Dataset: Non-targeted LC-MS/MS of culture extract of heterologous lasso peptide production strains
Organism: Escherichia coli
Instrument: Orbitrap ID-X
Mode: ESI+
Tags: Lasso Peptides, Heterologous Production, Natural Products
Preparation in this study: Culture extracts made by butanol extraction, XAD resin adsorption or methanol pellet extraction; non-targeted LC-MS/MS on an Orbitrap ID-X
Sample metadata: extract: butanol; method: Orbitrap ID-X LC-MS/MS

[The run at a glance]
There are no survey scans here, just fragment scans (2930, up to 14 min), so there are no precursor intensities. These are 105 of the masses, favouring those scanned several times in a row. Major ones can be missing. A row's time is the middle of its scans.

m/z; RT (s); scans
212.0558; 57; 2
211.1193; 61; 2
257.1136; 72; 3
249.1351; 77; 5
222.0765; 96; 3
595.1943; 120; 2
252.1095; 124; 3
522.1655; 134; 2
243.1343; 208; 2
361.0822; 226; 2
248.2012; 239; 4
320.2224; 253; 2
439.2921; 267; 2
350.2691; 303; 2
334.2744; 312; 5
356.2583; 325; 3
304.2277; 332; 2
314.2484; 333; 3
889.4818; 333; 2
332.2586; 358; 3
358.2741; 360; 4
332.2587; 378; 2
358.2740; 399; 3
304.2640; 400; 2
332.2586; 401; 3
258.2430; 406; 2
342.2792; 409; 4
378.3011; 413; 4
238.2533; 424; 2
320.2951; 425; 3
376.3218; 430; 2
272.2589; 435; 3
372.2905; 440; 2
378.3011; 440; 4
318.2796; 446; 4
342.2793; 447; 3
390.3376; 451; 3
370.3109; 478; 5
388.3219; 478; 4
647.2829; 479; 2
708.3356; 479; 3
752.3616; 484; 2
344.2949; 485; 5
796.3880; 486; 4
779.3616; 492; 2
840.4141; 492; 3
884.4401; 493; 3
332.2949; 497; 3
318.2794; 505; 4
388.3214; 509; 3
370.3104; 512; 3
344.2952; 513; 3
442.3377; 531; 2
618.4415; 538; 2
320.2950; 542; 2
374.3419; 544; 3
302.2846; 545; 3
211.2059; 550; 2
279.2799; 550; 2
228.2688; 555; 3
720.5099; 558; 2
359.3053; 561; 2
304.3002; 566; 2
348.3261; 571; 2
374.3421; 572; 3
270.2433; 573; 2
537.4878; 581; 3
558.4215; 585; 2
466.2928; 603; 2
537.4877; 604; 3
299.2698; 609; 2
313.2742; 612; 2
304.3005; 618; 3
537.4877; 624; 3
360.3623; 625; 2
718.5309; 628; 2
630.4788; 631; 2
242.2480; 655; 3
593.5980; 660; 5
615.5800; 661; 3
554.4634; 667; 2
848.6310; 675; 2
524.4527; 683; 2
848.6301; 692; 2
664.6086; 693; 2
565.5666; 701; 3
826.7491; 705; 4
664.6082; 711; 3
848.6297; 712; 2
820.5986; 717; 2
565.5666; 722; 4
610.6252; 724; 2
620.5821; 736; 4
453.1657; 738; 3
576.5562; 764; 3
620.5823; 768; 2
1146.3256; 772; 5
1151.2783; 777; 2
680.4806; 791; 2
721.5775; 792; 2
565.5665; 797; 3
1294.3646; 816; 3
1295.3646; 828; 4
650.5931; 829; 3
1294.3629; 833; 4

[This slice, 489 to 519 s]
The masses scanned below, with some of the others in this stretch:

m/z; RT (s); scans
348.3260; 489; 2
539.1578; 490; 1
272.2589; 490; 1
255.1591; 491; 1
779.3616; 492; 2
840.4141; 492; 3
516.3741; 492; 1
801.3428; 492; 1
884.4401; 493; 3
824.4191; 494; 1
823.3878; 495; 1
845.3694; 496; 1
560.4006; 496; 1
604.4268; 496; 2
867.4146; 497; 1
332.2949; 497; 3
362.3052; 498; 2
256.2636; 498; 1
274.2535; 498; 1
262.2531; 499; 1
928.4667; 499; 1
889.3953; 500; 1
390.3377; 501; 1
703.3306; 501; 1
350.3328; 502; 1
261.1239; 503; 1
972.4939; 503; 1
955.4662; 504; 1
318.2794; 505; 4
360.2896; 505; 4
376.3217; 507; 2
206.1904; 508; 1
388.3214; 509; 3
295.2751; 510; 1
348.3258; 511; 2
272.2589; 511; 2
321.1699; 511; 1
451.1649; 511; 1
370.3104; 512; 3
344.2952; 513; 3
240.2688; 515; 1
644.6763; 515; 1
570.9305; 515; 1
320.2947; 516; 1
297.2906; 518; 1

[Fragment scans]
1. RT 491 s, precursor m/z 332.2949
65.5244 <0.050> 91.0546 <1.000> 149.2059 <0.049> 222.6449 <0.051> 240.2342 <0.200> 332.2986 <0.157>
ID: Composition C22H38NO+; not identified further. Estimated probability 0.99.
Fragment ions: 91.0546 = C7H7+

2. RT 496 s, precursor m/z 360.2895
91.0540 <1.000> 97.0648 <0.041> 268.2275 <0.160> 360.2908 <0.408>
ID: Composition C23H38NO2+; not identified further. Estimated probability 1.00.
Fragment ions: 91.0540 = C7H7+ | 97.0648 = C6H9O+ | 268.2275 = C16H30NO2+ loss of C7H8 | 360.2908 = precursor

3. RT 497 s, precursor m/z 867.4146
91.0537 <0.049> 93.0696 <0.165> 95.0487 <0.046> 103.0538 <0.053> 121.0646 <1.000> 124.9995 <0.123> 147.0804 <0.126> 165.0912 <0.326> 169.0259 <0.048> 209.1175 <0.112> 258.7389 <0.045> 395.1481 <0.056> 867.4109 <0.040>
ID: Small ions: 165.0912 C10H13O2+, 121.0646 C8H9O+, 103.0538 C8H7+, 93.0696 C7H9+.

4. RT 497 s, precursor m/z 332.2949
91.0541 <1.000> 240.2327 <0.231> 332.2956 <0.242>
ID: Composition C22H38NO+; not identified further. Estimated probability 0.99.
Fragment ions: 91.0541 = C7H7+ | 240.2327 = C15H30NO+ loss of C7H8 | 332.2956 = precursor
Candidates for C22H37NO [M+H]+, with the chance of each: N-Benzylpentadecanamide, CCCCCCCCCCCCCCC(=O)NCc1ccccc1 (13%) | not listed (87%)

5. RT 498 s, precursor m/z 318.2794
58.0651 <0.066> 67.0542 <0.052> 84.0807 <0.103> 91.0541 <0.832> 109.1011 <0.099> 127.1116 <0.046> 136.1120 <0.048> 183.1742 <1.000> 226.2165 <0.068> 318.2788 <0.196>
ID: Composition C21H36NO+; not identified further. Estimated probability 1.00.
Fragment ions: 58.0651 = C3H8N+ | 67.0542 = C5H7+ | 84.0807 = C5H10N+ | 91.0541 = C7H7+ | 109.1011 = C8H13+ | 127.1116 = C8H15O+ loss of C13H21N | 136.1120 = C9H14N+ loss of C12H22O | 183.1742 = C12H23O+ loss of C9H13N | 226.2165 = C14H28NO+ loss of C7H8 | 318.2788 = precursor

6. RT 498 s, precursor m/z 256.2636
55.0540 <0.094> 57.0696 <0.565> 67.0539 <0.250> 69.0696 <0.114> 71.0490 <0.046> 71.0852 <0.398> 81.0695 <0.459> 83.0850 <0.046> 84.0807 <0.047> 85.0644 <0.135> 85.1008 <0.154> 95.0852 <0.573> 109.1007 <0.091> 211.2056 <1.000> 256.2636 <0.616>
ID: Composition C16H34NO+; not identified further. Estimated probability 1.00.
Fragment ions: 55.0540 = C4H7+ | 57.0696 = C4H9+ loss of C12H25NO | 67.0539 = C5H7+ | 69.0696 = C5H9+ loss of C11H25NO | 71.0490 = C4H7O+ loss of C12H27N | 71.0852 = C5H11+ loss of C11H23NO | 81.0695 = C6H9+ | 83.0850 = C6H11+ loss of C10H23NO | 84.0807 = C5H10N+ loss of C11H24O | 85.0644 = C5H9O+ loss of C11H25N | 85.1008 = C6H13+ loss of C10H21NO | 95.0852 = C7H11+ | 109.1007 = C8H13+ | 211.2056 = C14H27O+ loss of C2H7N | 256.2636 = precursor

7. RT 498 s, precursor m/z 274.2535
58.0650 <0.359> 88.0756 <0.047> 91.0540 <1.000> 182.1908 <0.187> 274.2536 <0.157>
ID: Ion C19H32N+, likely [M]+ of C19H32N; structure open. Estimated probability 0.87.
Fragment ions: 58.0650 = C3H8N+ | 91.0540 = C7H7+ loss of C12H25N | 182.1908 = C12H24N+ loss of C7H8 | 274.2536 = precursor
Candidates for C19H32N [M]+, with the chance of each: benzyl-dec-9-enyl-dimethylazanium, C=CCCCCCCCC[N+](C)(C)Cc1ccccc1 (48%) | not listed (52%)

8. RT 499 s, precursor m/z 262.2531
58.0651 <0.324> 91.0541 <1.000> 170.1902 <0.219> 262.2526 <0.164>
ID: Composition C18H32N+; not identified further. Estimated probability 1.00.
Fragment ions: 58.0651 = C3H8N+ | 91.0541 = C7H7+ loss of C11H25N | 170.1902 = C11H24N+ loss of C7H8 | 262.2526 = precursor

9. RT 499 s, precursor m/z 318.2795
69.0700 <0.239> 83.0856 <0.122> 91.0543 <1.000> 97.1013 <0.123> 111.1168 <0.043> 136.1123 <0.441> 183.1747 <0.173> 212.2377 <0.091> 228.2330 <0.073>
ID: Composition C21H36NO+; not identified further. Estimated probability 0.99.
Fragment ions: 69.0700 = C5H9+ | 83.0856 = C6H11+ | 91.0543 = C7H7+ | 97.1013 = C7H13+ | 111.1168 = C8H15+ | 136.1123 = C9H14N+ loss of C12H22O | 183.1747 = C12H23O+ loss of C9H13N | 212.2377 = C14H30N+ loss of C7H6O | 228.2330 = C14H30NO+ loss of C7H6

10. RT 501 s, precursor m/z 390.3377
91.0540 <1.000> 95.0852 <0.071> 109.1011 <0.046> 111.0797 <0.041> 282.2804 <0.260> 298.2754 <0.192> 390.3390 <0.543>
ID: Small ions: 95.0852 C7H11+, 91.0540 C7H7+. Candidate ion formulas, none certain: C25H44NO2+ 0.30.

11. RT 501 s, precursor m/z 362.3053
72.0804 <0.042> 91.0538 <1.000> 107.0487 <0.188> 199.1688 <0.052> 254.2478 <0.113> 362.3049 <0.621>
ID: Ion C23H40NO2+, likely [M]+ of C23H40NO2; structure open. Estimated probability 0.75.
Fragment ions: 72.0804 = C4H10N+ | 91.0538 = C7H7+ | 107.0487 = C7H7O+ | 199.1688 = C12H23O2+ loss of C11H17N | 254.2478 = C16H32NO+ loss of C7H8O | 362.3049 = precursor

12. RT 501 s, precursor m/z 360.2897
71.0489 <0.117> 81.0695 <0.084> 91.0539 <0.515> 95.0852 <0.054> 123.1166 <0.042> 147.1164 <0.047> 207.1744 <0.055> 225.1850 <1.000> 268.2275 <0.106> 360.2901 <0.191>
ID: Composition C23H38NO2+; not identified further. Estimated probability 0.95.
Fragment ions: 71.0489 = C4H7O+ | 81.0695 = C6H9+ | 91.0539 = C7H7+ | 95.0852 = C7H11+ | 123.1166 = C9H15+ | 147.1164 = C11H15+ | 207.1744 = C14H23O+ loss of C9H15NO | 225.1850 = C14H25O2+ loss of C9H13N | 268.2275 = C16H30NO2+ loss of C7H8 | 360.2901 = precursor

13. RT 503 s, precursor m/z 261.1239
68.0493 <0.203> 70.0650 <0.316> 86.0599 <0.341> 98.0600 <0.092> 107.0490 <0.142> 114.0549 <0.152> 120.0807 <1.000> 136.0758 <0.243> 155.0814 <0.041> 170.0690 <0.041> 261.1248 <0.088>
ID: Ion C14H17N2O3+, likely [M+H]+ of C14H16N2O3; structure open. Estimated probability 0.94.
Fragment ions: 68.0493 = C4H6N+ loss of C10H11NO3 | 70.0650 = C4H8N+ loss of C10H9NO3 | 86.0599 = C4H8NO+ loss of C10H9NO2 | 98.0600 = C5H8NO+ loss of C9H9NO2 | 107.0490 = C7H7O+ loss of C7H10N2O2 | 114.0549 = C5H8NO2+ loss of C9H9NO | 120.0807 = C8H10N+ loss of C6H7NO3 | 136.0758 = C8H10NO+ loss of C6H7NO2 | 155.0814 = C7H11N2O2+ loss of C7H6O | 261.1248 = precursor

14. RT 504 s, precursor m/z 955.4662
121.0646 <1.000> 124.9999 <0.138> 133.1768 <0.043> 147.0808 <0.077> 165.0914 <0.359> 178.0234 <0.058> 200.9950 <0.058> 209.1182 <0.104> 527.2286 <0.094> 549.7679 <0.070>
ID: Small ions: 165.0914 C10H13O2+, 121.0646 C8H9O+.

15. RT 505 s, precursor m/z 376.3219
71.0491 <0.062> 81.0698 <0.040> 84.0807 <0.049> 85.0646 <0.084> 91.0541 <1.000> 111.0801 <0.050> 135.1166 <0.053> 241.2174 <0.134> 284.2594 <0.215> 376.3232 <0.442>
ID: Ion C24H42NO2+, likely [M]+ of C24H42NO2; structure open. Estimated probability 0.89.
Fragment ions: 71.0491 = C4H7O+ | 81.0698 = C6H9+ | 84.0807 = C5H10N+ | 85.0646 = C5H9O+ | 91.0541 = C7H7+ | 111.0801 = C7H11O+ | 135.1166 = C10H15+ | 376.3232 = precursor
Candidates for C24H42NO2 [M]+, with the chance of each: C[N+](C)(CCCCCCCCCCCCCCC(=O)O)Cc1ccccc1 (in silico) (16%) | not listed (84%)

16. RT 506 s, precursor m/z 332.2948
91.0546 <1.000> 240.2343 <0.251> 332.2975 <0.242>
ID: Composition C22H38NO+; not identified further. Estimated probability 1.00.
Fragment ions: 91.0546 = C7H7+ | 332.2975 = precursor

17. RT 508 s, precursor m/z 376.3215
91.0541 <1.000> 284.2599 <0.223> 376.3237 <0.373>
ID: Composition C24H42NO2+; not identified further. Estimated probability 1.00.
Fragment ions: 91.0541 = C7H7+ | 376.3237 = precursor

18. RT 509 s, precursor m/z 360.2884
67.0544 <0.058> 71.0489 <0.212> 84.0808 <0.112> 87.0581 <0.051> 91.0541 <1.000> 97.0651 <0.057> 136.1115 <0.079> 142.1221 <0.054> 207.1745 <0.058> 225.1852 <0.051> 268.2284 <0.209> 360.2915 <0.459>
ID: Composition C23H38NO2+; not identified further. Estimated probability 1.00.
Fragment ions: 67.0544 = C5H7+ | 71.0489 = C4H7O+ | 84.0808 = C5H10N+ | 91.0541 = C7H7+ | 97.0651 = C6H9O+ | 136.1115 = C9H14N+ | 142.1221 = C8H16NO+ | 207.1745 = C14H23O+ loss of C9H15NO | 225.1852 = C14H25O2+ loss of C9H13N | 360.2915 = precursor

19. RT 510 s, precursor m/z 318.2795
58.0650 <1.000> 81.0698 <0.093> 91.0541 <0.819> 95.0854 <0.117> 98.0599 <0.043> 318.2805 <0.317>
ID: Composition C21H36NO+; not identified further. Estimated probability 1.00.
Fragment ions: 58.0650 = C3H8N+ | 81.0698 = C6H9+ | 91.0541 = C7H7+ | 95.0854 = C7H11+ | 98.0599 = C5H8NO+ | 318.2805 = precursor

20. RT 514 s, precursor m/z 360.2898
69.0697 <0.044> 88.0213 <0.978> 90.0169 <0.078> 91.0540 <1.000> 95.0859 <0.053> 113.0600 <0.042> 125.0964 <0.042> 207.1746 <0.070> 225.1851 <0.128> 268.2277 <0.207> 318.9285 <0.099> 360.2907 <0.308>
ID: Composition C23H38NO2+; not identified further. This scan alone may not settle the call. Estimated probability 0.98.
Fragment ions: 69.0697 = C5H9+ | 91.0540 = C7H7+ | 95.0859 = C7H11+ | 113.0600 = C6H9O2+ | 125.0964 = C8H13O+ | 207.1746 = C14H23O+ loss of C9H15NO | 225.1851 = C14H25O2+ loss of C9H13N | 268.2277 = C16H30NO2+ loss of C7H8 | 360.2907 = precursor

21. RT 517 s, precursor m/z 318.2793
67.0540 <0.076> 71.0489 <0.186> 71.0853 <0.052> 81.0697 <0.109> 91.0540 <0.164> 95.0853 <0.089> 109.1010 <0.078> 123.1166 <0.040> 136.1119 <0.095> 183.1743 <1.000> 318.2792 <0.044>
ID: Composition C21H36NO+; not identified further. Estimated probability 0.99.
Fragment ions: 67.0540 = C5H7+ | 71.0489 = C4H7O+ | 71.0853 = C5H11+ | 81.0697 = C6H9+ | 91.0540 = C7H7+ | 95.0853 = C7H11+ | 109.1010 = C8H13+ | 123.1166 = C9H15+ loss of C12H21NO | 136.1119 = C9H14N+ loss of C12H22O | 183.1743 = C12H23O+ loss of C9H13N | 318.2792 = precursor

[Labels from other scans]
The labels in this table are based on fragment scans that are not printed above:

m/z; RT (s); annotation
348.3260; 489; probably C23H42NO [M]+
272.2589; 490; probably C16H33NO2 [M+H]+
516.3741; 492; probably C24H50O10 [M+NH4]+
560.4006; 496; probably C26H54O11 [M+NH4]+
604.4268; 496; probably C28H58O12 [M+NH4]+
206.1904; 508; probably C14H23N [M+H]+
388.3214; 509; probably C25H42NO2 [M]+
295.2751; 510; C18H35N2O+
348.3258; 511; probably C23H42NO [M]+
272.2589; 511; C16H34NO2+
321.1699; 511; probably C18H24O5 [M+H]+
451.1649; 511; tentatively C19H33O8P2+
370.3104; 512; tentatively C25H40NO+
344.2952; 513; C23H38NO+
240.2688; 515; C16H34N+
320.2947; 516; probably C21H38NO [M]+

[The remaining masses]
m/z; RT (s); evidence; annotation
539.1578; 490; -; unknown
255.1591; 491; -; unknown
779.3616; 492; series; likely a PEG-type polymer or detergent, one of a series with steps of C2H4O
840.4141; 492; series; likely a PEG-type polymer or detergent, one of a series with steps of C2H4O
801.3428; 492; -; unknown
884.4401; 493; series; likely a PEG-type polymer or detergent, one of a series with steps of C2H4O
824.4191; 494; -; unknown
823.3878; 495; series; likely a PEG-type polymer or detergent, one of a series with steps of C2H4O
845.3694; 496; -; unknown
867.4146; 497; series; likely a PEG-type polymer or detergent, one of a series with steps of C2H4O
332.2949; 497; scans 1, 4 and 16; C22H38NO+
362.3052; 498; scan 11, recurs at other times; probably C23H40NO2 [M]+ (perhaps background, or a peak's tail)
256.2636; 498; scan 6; C16H34NO+
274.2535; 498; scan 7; probably C19H32N [M]+
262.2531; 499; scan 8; C18H32N+
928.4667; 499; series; likely a PEG-type polymer or detergent, one of a series with steps of C2H4O
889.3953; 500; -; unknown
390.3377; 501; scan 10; unknown
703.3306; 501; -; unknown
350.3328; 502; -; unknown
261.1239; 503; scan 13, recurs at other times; probably C14H16N2O3 [M+H]+ (perhaps background, or a peak's tail)
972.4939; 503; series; likely a PEG-type polymer or detergent, one of a series with steps of C2H4O
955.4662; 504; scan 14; unknown
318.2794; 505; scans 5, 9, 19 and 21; C21H36NO+
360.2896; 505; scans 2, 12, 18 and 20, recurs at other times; C23H38NO2+ (perhaps background, or a peak's tail)
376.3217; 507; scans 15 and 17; probably C24H42NO2 [M]+
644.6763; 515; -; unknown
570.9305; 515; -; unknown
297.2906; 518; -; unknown